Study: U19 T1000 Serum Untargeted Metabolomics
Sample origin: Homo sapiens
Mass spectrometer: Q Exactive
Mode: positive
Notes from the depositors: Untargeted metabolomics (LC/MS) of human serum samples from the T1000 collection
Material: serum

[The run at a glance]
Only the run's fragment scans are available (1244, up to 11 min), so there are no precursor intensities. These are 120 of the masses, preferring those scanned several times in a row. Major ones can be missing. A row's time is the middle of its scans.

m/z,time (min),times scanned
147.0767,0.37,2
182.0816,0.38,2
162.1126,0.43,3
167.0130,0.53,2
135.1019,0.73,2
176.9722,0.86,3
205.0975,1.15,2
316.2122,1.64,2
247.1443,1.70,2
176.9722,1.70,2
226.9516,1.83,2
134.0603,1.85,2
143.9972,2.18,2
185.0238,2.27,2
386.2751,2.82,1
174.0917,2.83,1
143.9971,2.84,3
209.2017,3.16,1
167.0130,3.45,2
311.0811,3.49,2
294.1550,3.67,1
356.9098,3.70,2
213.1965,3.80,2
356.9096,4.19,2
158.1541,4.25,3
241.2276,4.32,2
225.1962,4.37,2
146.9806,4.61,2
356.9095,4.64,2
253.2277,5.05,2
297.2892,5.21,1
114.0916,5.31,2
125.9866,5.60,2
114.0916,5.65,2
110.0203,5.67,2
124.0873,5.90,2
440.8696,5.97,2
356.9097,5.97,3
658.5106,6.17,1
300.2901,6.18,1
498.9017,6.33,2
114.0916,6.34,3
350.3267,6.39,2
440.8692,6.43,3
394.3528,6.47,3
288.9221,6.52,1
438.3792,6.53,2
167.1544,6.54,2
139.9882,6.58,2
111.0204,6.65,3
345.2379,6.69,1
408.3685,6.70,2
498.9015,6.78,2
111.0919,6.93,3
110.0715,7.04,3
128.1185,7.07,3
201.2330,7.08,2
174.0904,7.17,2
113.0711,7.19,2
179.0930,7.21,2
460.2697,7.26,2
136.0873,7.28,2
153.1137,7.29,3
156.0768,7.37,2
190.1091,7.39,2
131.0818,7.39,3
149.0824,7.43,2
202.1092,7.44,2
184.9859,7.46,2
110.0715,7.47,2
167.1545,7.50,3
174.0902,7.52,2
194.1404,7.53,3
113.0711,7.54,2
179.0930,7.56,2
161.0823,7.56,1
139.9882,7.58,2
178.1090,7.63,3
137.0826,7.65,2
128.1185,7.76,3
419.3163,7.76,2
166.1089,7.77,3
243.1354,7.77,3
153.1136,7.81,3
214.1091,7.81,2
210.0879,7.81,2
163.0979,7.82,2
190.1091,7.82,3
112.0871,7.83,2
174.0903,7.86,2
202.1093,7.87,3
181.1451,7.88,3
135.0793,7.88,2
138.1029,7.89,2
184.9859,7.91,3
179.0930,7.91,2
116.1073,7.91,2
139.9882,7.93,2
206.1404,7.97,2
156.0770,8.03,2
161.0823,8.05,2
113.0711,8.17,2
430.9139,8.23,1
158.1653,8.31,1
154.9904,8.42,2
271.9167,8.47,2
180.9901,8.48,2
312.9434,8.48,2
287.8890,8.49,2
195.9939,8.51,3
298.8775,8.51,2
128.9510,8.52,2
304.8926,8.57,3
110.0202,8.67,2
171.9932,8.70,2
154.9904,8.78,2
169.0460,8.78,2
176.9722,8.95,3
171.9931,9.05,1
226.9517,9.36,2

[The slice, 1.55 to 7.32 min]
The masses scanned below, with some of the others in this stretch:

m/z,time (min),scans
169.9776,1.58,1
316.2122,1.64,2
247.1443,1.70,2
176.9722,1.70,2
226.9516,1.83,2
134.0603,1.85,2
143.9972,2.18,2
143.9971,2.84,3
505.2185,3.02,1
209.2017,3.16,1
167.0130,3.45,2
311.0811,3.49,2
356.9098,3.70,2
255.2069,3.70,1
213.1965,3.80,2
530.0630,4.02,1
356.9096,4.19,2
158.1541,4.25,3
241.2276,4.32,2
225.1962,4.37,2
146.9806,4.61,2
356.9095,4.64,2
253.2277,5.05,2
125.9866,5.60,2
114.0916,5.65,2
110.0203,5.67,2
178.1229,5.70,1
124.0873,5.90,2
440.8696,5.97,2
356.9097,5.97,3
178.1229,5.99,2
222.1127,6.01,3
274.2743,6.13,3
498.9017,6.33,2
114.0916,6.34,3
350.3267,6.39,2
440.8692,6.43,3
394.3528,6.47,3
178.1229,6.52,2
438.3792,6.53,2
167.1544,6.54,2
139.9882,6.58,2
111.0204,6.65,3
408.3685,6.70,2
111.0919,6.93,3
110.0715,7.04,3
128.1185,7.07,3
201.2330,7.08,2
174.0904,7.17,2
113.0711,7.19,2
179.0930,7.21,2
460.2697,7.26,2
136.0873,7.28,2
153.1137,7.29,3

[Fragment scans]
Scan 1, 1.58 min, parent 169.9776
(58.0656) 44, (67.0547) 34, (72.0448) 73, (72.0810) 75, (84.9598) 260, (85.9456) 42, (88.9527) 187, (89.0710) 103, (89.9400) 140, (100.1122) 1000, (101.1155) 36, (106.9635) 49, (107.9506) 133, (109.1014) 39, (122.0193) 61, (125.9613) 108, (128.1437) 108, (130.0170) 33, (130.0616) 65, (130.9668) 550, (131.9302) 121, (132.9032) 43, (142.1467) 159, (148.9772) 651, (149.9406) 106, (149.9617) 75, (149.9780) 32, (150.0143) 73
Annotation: Likely iron adduct ion: FeC4H6N2O2+. (p = 0.97)

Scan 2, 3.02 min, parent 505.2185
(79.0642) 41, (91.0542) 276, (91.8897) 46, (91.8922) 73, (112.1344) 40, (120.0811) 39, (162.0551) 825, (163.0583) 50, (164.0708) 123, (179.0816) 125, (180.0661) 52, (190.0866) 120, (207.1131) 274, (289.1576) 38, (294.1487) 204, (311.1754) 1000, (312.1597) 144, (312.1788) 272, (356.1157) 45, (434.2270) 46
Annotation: Tentatively CC(CCc1ccccc1)NCC(OC1OC(C(=O)O)C(O)C(O)C1O)c1ccc(O)c(C(N)=O)c1 or a related isomer (C25H32N2O9, [M+H]+). (p = 0.53). Likely class: Organooxygen compounds.
Peak formulas, by exact mass:
  312.1597 = C19H22NO3+
  311.1754 = C19H23N2O2+
  294.1487 = C19H20NO2+
  207.1131 = C11H15N2O2+
  190.0866 = C11H12NO2+
  180.0661 = C9H10NO3+
  179.0816 = C9H11N2O2+
  164.0708 = C9H10NO2+
  162.0551 = C9H8NO2+
  91.0542 = C7H7+

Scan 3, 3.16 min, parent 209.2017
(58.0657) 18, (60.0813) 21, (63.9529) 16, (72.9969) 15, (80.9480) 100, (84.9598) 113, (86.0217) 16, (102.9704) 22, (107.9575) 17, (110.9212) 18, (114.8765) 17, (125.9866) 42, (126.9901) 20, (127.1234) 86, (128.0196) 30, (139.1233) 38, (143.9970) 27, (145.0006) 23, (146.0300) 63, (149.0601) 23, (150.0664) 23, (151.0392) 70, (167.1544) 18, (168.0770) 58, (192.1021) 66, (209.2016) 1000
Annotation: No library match. No confident formula. Precursor loses C3H6 to 167.1544. Low-mass fragments fit 167.1544 C10H19N2+, 139.1233 C8H15N2+, 127.1234 C7H15N2+, 60.0813 C3H10N+, 58.0657 C3H8N+.

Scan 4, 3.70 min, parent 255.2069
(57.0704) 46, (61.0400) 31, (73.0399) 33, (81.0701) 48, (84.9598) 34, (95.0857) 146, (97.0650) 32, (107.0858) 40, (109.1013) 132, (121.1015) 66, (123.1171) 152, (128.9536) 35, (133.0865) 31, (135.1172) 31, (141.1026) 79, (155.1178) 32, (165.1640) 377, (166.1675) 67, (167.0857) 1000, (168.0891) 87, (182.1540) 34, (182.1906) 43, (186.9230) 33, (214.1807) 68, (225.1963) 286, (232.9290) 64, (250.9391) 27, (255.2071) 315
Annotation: Best ion formula, uncertain: C14H27N2O2+. This scan alone may not settle the call. (p = 0.80).
Peak formulas, by exact mass:
  255.2071 = C14H27N2O2+ precursor
  225.1963 = C13H25N2O+ (loss of CH2O)
  214.1807 = C12H24NO2+ (loss of C2H3N)
  182.1906 = C12H24N+ (loss of C2H3NO2)
  165.1640 = C12H21+ (loss of C2H6N2O2)
  141.1026 = C7H13N2O+
  123.1171 = C9H15+
  121.1015 = C9H13+
  109.1013 = C8H13+
  95.0857 = C7H11+
  81.0701 = C6H9+
  57.0704 = C4H9+

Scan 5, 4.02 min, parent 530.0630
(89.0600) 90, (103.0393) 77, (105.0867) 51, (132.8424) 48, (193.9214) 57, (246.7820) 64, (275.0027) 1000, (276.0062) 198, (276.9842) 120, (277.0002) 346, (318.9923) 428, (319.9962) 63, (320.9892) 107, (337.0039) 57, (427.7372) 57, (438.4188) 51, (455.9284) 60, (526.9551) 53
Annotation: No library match. No confident formula. Low-mass fragments fit 103.0393 C4H7O3+, 89.0600 C4H9O2+.

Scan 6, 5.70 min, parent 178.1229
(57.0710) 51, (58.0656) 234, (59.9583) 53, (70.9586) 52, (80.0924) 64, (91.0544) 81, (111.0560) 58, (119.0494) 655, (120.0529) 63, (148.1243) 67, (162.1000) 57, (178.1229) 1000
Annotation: Composition C11H16NO+; not identified further. (p = 1.00).
Peak formulas, by exact mass:
  178.1229 = C11H16NO+ precursor
  119.0494 = C8H7O+ (loss of C3H9N)
  91.0544 = C7H7+ (loss of C4H9NO)
  58.0656 = C3H8N+
Chance of each structure for C11H16NO [M]+:
  (3-formylphenyl)methyl-trimethylazanium, C[N+](C)(C)Cc1cccc(C=O)c1: 0.17
  (2-formylphenyl)methyl-trimethylazanium, C[N+](C)(C)Cc1ccccc1C=O: 0.17
  trimethyl(phenacyl)azanium, C[N+](C)(C)CC(=O)c1ccccc1: 0.16
  (4-formylphenyl)methyl-trimethylazanium, C[N+](C)(C)Cc1ccc(C=O)cc1: 0.04
  other: 0.46

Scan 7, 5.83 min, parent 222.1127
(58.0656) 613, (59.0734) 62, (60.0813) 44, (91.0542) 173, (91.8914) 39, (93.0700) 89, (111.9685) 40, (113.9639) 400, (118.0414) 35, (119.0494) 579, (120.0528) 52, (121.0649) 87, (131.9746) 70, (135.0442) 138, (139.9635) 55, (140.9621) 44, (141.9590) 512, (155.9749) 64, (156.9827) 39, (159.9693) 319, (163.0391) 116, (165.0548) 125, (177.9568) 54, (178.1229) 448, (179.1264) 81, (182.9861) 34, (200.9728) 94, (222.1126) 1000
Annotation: Composition C12H16NO3+; not identified further. (p = 1.00).
Peak formulas, by exact mass:
  222.1126 = C12H16NO3+ precursor
  178.1229 = C11H16NO+ (loss of CO2)
  165.0548 = C9H9O3+ (loss of C3H7N)
  163.0391 = C9H7O3+ (loss of C3H9N)
  135.0442 = C8H7O2+ (loss of C4H9NO)
  121.0649 = C8H9O+
  119.0494 = C8H7O+
  93.0700 = C7H9+
  91.0542 = C7H7+
  60.0813 = C3H10N+
  58.0656 = C3H8N+

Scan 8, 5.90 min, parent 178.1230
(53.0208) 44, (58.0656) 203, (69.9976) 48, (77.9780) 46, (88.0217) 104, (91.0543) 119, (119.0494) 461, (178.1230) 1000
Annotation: Composition C11H16NO+; not identified further. (p = 1.00).
Peak formulas, by exact mass:
  178.1230 = C11H16NO+ precursor
  119.0494 = C8H7O+ (loss of C3H9N)
  91.0543 = C7H7+ (loss of C4H9NO)
  58.0656 = C3H8N+
Chance of each structure for C11H16NO [M]+:
  (3-formylphenyl)methyl-trimethylazanium, C[N+](C)(C)Cc1cccc(C=O)c1: 0.34
  (2-formylphenyl)methyl-trimethylazanium, C[N+](C)(C)Cc1ccccc1C=O: 0.27
  trimethyl(phenacyl)azanium, C[N+](C)(C)CC(=O)c1ccccc1: 0.16
  (4-formylphenyl)methyl-trimethylazanium, C[N+](C)(C)Cc1ccc(C=O)cc1: 0.04
  other: 0.19

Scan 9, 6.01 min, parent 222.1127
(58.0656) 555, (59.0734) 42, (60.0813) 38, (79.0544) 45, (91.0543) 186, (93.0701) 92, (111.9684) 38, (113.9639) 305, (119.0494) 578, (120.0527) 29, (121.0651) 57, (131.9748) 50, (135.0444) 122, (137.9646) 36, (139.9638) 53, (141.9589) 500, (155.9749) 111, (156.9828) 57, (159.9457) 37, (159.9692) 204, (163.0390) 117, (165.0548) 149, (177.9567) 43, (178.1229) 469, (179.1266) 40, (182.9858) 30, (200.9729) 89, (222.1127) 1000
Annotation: Composition C12H16NO3+; not identified further. (p = 1.00).
Peak formulas, by exact mass:
  222.1127 = C12H16NO3+ precursor
  178.1229 = C11H16NO+ (loss of CO2)
  165.0548 = C9H9O3+ (loss of C3H7N)
  163.0390 = C9H7O3+ (loss of C3H9N)
  135.0444 = C8H7O2+ (loss of C4H9NO)
  121.0651 = C8H9O+
  119.0494 = C8H7O+
  93.0701 = C7H9+
  91.0543 = C7H7+
  79.0544 = C6H7+
  60.0813 = C3H10N+
  58.0656 = C3H8N+

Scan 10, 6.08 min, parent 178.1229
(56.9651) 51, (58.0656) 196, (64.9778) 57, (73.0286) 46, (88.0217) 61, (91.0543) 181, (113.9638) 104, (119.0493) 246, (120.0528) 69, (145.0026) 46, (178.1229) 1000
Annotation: Composition C11H16NO+; not identified further. (p = 1.00).
Peak formulas, by exact mass:
  178.1229 = C11H16NO+ precursor
  119.0493 = C8H7O+ (loss of C3H9N)
  91.0543 = C7H7+ (loss of C4H9NO)
  58.0656 = C3H8N+

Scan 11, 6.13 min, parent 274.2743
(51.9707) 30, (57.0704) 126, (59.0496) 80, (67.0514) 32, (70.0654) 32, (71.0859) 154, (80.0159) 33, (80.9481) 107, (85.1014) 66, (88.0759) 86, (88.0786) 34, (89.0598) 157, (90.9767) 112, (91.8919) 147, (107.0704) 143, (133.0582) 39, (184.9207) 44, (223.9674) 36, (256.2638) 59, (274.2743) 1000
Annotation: Composition C16H36NO2+; not identified further. (p = 0.95).
Peak formulas, by exact mass:
  274.2743 = C16H36NO2+ precursor
  256.2638 = C16H34NO+ (loss of H2O)
  88.0759 = C4H10NO+
  85.1014 = C6H13+
  71.0859 = C5H11+
  70.0654 = C4H8N+
  59.0496 = C3H7O+
  57.0704 = C4H9+

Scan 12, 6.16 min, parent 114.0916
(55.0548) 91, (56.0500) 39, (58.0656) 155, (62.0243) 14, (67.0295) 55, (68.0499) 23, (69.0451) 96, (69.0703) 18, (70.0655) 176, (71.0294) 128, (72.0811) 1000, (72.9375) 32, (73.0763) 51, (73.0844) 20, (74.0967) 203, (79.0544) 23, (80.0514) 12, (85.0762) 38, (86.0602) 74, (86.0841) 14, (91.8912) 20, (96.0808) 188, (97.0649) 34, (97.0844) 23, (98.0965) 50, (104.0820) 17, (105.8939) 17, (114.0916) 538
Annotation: Composition C6H12NO+; not identified further. (p = 1.00).
Peak formulas, by exact mass:
  114.0916 = C6H12NO+ precursor
  96.0808 = C6H10N+ (loss of H2O)
  86.0602 = C4H8NO+ (loss of C2H4)
  72.0811 = C4H10N+ (loss of C2H2O)
  70.0655 = C4H8N+ (loss of C2H4O)
  58.0656 = C3H8N+ (loss of C3H4O)
  55.0548 = C4H7+ (loss of C2H5NO)

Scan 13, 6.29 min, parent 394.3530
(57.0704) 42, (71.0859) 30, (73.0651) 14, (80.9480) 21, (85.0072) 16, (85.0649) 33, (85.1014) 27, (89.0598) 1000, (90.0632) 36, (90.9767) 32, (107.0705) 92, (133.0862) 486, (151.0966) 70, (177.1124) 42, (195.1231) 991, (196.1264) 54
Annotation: C21H48NO5+; most likely C21H44O5 as [M+NH4]+. No structure assigned. (p = 0.98). Likely class: Organooxygen compounds.
Peak formulas, by exact mass:
  195.1231 = C8H19O5+
  151.0966 = C6H15O4+
  107.0705 = C4H11O3+
  57.0704 = C4H9+
Chance of each structure for C21H44O5 [M+NH4]+:
  2-[2-[2-(2-tridecoxyethoxy)ethoxy]ethoxy]ethanol, CCCCCCCCCCCCCOCCOCCOCCOCCO: 0.13
  2-[2-[2-(2-tridecan-7-yloxyethoxy)ethoxy]ethoxy]ethanol, CCCCCCC(CCCCCC)OCCOCCOCCOCCO: 0.06
  CCCCCCCCCCCC(C)OCCOCCOCCOCCO (in silico): 0.04
  other: 0.77

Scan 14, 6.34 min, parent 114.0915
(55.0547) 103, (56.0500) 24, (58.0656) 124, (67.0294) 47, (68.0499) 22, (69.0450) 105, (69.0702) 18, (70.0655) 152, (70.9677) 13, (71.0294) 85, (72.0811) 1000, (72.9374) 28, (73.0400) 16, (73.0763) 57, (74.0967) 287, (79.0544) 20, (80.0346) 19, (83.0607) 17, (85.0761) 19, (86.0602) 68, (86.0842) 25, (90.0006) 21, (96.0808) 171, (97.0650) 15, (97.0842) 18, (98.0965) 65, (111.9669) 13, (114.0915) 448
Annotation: Composition C6H12NO+; not identified further. (p = 1.00).
Peak formulas, by exact mass:
  114.0915 = C6H12NO+ precursor
  96.0808 = C6H10N+ (loss of H2O)
  86.0602 = C4H8NO+ (loss of C2H4)
  72.0811 = C4H10N+ (loss of C2H2O)
  70.0655 = C4H8N+ (loss of C2H4O)
  58.0656 = C3H8N+ (loss of C3H4O)
  55.0547 = C4H7+ (loss of C2H5NO)

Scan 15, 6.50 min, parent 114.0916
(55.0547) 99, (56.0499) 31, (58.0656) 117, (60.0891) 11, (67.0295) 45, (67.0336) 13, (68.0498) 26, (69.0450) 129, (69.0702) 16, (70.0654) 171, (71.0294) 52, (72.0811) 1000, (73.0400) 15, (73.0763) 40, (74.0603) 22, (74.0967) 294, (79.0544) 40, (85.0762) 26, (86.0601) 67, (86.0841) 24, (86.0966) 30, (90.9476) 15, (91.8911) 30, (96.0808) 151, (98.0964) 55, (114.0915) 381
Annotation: Composition C6H12NO+; not identified further. (p = 1.00).
Peak formulas, by exact mass:
  114.0915 = C6H12NO+ precursor
  96.0808 = C6H10N+ (loss of H2O)
  86.0601 = C4H8NO+ (loss of C2H4)
  79.0544 = C6H7+ (loss of H2O + NH3)
  72.0811 = C4H10N+ (loss of C2H2O)
  70.0654 = C4H8N+ (loss of C2H4O)
  58.0656 = C3H8N+ (loss of C3H4O)
  55.0547 = C4H7+ (loss of C2H5NO)

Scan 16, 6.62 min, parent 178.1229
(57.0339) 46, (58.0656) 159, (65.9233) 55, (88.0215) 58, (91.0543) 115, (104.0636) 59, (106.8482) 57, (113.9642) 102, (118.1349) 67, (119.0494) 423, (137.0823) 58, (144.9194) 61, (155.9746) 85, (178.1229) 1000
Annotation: Composition C11H16NO+; not identified further. (p = 1.00).
Peak formulas, by exact mass:
  178.1229 = C11H16NO+ precursor
  119.0494 = C8H7O+ (loss of C3H9N)
  91.0543 = C7H7+ (loss of C4H9NO)
  58.0656 = C3H8N+
  57.0339 = C3H5O+

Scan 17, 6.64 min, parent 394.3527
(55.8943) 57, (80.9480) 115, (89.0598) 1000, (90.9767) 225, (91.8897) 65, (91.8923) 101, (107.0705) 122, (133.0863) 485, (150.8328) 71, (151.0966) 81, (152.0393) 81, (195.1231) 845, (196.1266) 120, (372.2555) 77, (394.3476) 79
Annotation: C21H48NO5+; most likely C21H44O5 as [M+NH4]+. No structure assigned. (p = 0.95).
Peak formulas, by exact mass:
  195.1231 = C8H19O5+
  151.0966 = C6H15O4+
  107.0705 = C4H11O3+
Chance of each structure for C21H44O5 [M+NH4]+:
  2-[2-[2-(2-tridecoxyethoxy)ethoxy]ethoxy]ethanol, CCCCCCCCCCCCCOCCOCCOCCOCCO: 0.13
  2-[2-[2-(2-tridecan-7-yloxyethoxy)ethoxy]ethoxy]ethanol, CCCCCCC(CCCCCC)OCCOCCOCCOCCO: 0.06
  CCCCCCCCCCCC(C)OCCOCCOCCOCCO (in silico): 0.04
  other: 0.77

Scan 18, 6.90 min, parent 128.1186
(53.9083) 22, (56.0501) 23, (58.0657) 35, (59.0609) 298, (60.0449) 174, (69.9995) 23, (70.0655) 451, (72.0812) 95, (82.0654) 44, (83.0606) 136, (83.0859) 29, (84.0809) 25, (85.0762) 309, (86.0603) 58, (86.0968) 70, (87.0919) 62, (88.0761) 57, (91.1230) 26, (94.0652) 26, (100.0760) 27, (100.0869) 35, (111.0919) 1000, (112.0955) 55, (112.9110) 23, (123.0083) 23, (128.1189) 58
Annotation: Composition C6H14N3+; not identified further. (p = 1.00).
Peak formulas, by exact mass:
  128.1189 = C6H14N3+ precursor
  111.0919 = C6H11N2+ (loss of NH3)
  87.0919 = C4H11N2+ (loss of C2H3N)
  86.0968 = C5H12N+ (loss of CH2N2)
  85.0762 = C4H9N2+ (loss of C2H5N)
  83.0606 = C4H7N2+ (loss of C2H7N)
  82.0654 = C5H8N+ (loss of CH6N2)
  72.0812 = C4H10N+ (loss of C2H4N2)
  70.0655 = C4H8N+ (loss of C2H6N2)
  59.0609 = C2H7N2+ (loss of C4H7N)
Chance of each structure for C6H13N3 [M+H]+:
  2-(2-methyl-4,5-dihydroimidazol-1-yl)ethanamine, CC1=NCCN1CCN: 0.10
  other: 0.90

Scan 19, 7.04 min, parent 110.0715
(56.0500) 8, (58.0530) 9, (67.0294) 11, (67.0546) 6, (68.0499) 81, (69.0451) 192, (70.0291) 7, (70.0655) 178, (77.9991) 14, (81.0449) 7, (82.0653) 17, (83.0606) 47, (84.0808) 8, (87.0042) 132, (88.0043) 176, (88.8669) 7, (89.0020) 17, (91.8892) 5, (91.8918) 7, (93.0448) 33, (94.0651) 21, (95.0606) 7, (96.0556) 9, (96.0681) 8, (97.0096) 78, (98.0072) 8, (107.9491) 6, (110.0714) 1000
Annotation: Composition C5H8N3+; not identified further. (p = 1.00).
Peak formulas, by exact mass:
  110.0714 = C5H8N3+ precursor
  96.0556 = C4H6N3+ (loss of CH2)
  93.0448 = C5H5N2+ (loss of NH3)
  83.0606 = C4H7N2+ (loss of HCN)
  70.0655 = C4H8N+ (loss of CN2)
  69.0451 = C3H5N2+ (loss of C2H3N)
  68.0499 = C4H6N+ (loss of CH2N2)
  67.0294 = C3H3N2+ (loss of C2H5N)
  56.0500 = C3H6N+ (loss of C2H2N2)

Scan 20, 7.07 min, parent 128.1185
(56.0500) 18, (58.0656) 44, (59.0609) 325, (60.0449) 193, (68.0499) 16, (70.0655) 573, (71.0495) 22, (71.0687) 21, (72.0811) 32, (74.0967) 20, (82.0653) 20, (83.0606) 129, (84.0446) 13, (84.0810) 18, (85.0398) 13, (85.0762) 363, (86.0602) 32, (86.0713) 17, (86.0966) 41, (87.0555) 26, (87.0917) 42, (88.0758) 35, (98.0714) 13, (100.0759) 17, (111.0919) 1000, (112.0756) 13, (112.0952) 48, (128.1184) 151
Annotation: Composition C6H14N3+; not identified further. (p = 1.00).
Peak formulas, by exact mass:
  128.1184 = C6H14N3+ precursor
  111.0919 = C6H11N2+ (loss of NH3)
  87.0917 = C4H11N2+ (loss of C2H3N)
  86.0966 = C5H12N+ (loss of CH2N2)
  85.0762 = C4H9N2+ (loss of C2H5N)
  83.0606 = C4H7N2+ (loss of C2H7N)
  70.0655 = C4H8N+ (loss of C2H6N2)
  59.0609 = C2H7N2+ (loss of C4H7N)
  58.0656 = C3H8N+ (loss of C3H6N2)
Chance of each structure for C6H13N3 [M+H]+:
  2-(2-methyl-4,5-dihydroimidazol-1-yl)ethanamine, CC1=NCCN1CCN: 0.10
  other: 0.90

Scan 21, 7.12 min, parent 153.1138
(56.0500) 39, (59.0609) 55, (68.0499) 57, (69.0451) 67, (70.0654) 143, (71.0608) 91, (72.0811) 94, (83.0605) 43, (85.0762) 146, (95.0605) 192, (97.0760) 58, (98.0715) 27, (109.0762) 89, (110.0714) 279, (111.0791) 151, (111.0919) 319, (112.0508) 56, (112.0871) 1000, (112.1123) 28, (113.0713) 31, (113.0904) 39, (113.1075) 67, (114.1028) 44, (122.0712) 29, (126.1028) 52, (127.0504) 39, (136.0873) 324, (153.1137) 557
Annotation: Composition C7H13N4+; not identified further. (p = 0.98).
Peak formulas, by exact mass:
  153.1137 = C7H13N4+ precursor
  136.0873 = C7H10N3+ (loss of NH3)
  126.1028 = C6H12N3+ (loss of HCN)
  114.1028 = C5H12N3+ (loss of C2HN)
  113.1075 = C6H13N2+ (loss of CN2)
  112.0871 = C5H10N3+ (loss of C2H3N)
  111.0919 = C6H11N2+ (loss of CH2N2)
  110.0714 = C5H8N3+ (loss of C2H5N)
  109.0762 = C6H9N2+ (loss of CH4N2)
  97.0760 = C5H9N2+ (loss of C2H4N2)
  95.0605 = C5H7N2+ (loss of C2H6N2)
  85.0762 = C4H9N2+ (loss of C3H4N2)
  83.0605 = C4H7N2+ (loss of C3H6N2)
  72.0811 = C4H10N+ (loss of C3H3N3)
  71.0608 = C3H7N2+ (loss of C4H6N2)
  70.0654 = C4H8N+ (loss of C3H5N3)
  69.0451 = C3H5N2+ (loss of C4H8N2)
  68.0499 = C4H6N+ (loss of C3H7N3)
  59.0609 = C2H7N2+ (loss of C5H6N2)

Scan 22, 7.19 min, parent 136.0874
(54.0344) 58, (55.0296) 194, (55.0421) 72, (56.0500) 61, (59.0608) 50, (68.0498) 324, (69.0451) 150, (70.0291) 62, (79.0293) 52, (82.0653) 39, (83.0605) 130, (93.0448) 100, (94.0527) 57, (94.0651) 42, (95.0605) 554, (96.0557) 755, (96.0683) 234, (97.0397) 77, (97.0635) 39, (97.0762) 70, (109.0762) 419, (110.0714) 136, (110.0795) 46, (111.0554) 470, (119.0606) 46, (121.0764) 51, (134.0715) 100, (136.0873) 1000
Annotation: Composition C7H10N3+; not identified further. (p = 0.94).
Peak formulas, by exact mass:
  136.0873 = C7H10N3+ precursor
  119.0606 = C7H7N2+ (loss of NH3)
  110.0714 = C5H8N3+ (loss of C2H2)
  109.0762 = C6H9N2+ (loss of HCN)
  97.0762 = C5H9N2+ (loss of C2HN)
  96.0557 = C4H6N3+ (loss of C3H4)
  95.0605 = C5H7N2+ (loss of C2H3N)
  94.0651 = C6H8N+ (loss of CH2N2)
  93.0448 = C5H5N2+ (loss of C2H5N)
  83.0605 = C4H7N2+ (loss of C3H3N)
  82.0653 = C5H8N+ (loss of C2H2N2)
  79.0293 = C4H3N2+ (loss of C3H7N)
  69.0451 = C3H5N2+ (loss of C4H5N)
  68.0498 = C4H6N+ (loss of C3H4N2)
  59.0608 = C2H7N2+ (loss of C5H3N)
  56.0500 = C3H6N+ (loss of C4H4N2)
  55.0296 = C2H3N2+ (loss of C5H7N)
  54.0344 = C3H4N+ (loss of C4H6N2)

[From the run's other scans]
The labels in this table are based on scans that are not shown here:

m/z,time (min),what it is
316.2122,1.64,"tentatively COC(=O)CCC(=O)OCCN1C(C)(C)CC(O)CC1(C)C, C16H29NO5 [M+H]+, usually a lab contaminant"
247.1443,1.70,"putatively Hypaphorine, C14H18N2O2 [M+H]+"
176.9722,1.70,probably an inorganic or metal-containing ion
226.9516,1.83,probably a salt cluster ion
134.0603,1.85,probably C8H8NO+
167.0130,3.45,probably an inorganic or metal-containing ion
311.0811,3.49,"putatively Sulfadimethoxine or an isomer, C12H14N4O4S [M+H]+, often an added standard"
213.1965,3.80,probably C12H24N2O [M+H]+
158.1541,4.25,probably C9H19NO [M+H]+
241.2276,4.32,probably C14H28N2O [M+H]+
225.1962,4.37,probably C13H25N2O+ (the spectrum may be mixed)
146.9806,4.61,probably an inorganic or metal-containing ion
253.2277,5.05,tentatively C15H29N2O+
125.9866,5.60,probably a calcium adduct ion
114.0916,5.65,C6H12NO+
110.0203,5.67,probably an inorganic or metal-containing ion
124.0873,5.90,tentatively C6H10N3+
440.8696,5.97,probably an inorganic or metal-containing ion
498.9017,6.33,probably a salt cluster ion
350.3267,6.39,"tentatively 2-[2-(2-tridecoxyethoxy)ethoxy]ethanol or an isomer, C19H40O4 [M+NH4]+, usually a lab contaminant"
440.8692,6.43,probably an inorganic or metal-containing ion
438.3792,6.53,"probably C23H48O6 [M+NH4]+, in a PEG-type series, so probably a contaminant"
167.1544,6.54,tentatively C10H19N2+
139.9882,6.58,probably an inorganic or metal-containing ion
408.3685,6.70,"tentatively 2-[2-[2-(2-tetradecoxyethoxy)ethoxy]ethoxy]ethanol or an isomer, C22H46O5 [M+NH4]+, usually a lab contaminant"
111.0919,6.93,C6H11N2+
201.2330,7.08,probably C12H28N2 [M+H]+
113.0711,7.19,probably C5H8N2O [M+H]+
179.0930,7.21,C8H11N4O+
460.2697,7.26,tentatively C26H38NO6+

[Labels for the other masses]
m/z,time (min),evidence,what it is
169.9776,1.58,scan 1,probably an iron adduct ion
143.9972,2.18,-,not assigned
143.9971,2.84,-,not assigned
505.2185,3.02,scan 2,"tentatively CC(CCc1ccccc1)NCC(OC1OC(C(=O)O)C(O)C(O)C1O)c1ccc(O)c(C(N)=O)c1 or an isomer, C25H32N2O9 [M+H]+"
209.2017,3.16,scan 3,not assigned
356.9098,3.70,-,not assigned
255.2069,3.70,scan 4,tentatively C14H27N2O2+
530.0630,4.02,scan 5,not assigned
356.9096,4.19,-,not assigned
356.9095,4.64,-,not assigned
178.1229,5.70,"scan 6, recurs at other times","C11H16NO+ (perhaps background, or a peak's tail)"
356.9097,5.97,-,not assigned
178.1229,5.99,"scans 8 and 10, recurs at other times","C11H16NO+ (perhaps background, or a peak's tail)"
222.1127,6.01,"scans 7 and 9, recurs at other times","C12H16NO3+ (perhaps background, or a peak's tail)"
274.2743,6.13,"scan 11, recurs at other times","C16H36NO2+ (perhaps background, or a peak's tail)"
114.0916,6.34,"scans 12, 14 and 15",C6H12NO+
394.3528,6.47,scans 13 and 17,"probably C21H44O5 [M+NH4]+, in a PEG-type series, so probably a contaminant"
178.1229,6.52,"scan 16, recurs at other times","C11H16NO+ (perhaps background, or a peak's tail)"
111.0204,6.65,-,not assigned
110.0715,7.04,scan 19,C5H8N3+
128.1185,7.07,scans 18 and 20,C6H14N3+
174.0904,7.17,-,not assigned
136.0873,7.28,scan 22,C7H10N3+
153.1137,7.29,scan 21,C7H13N4+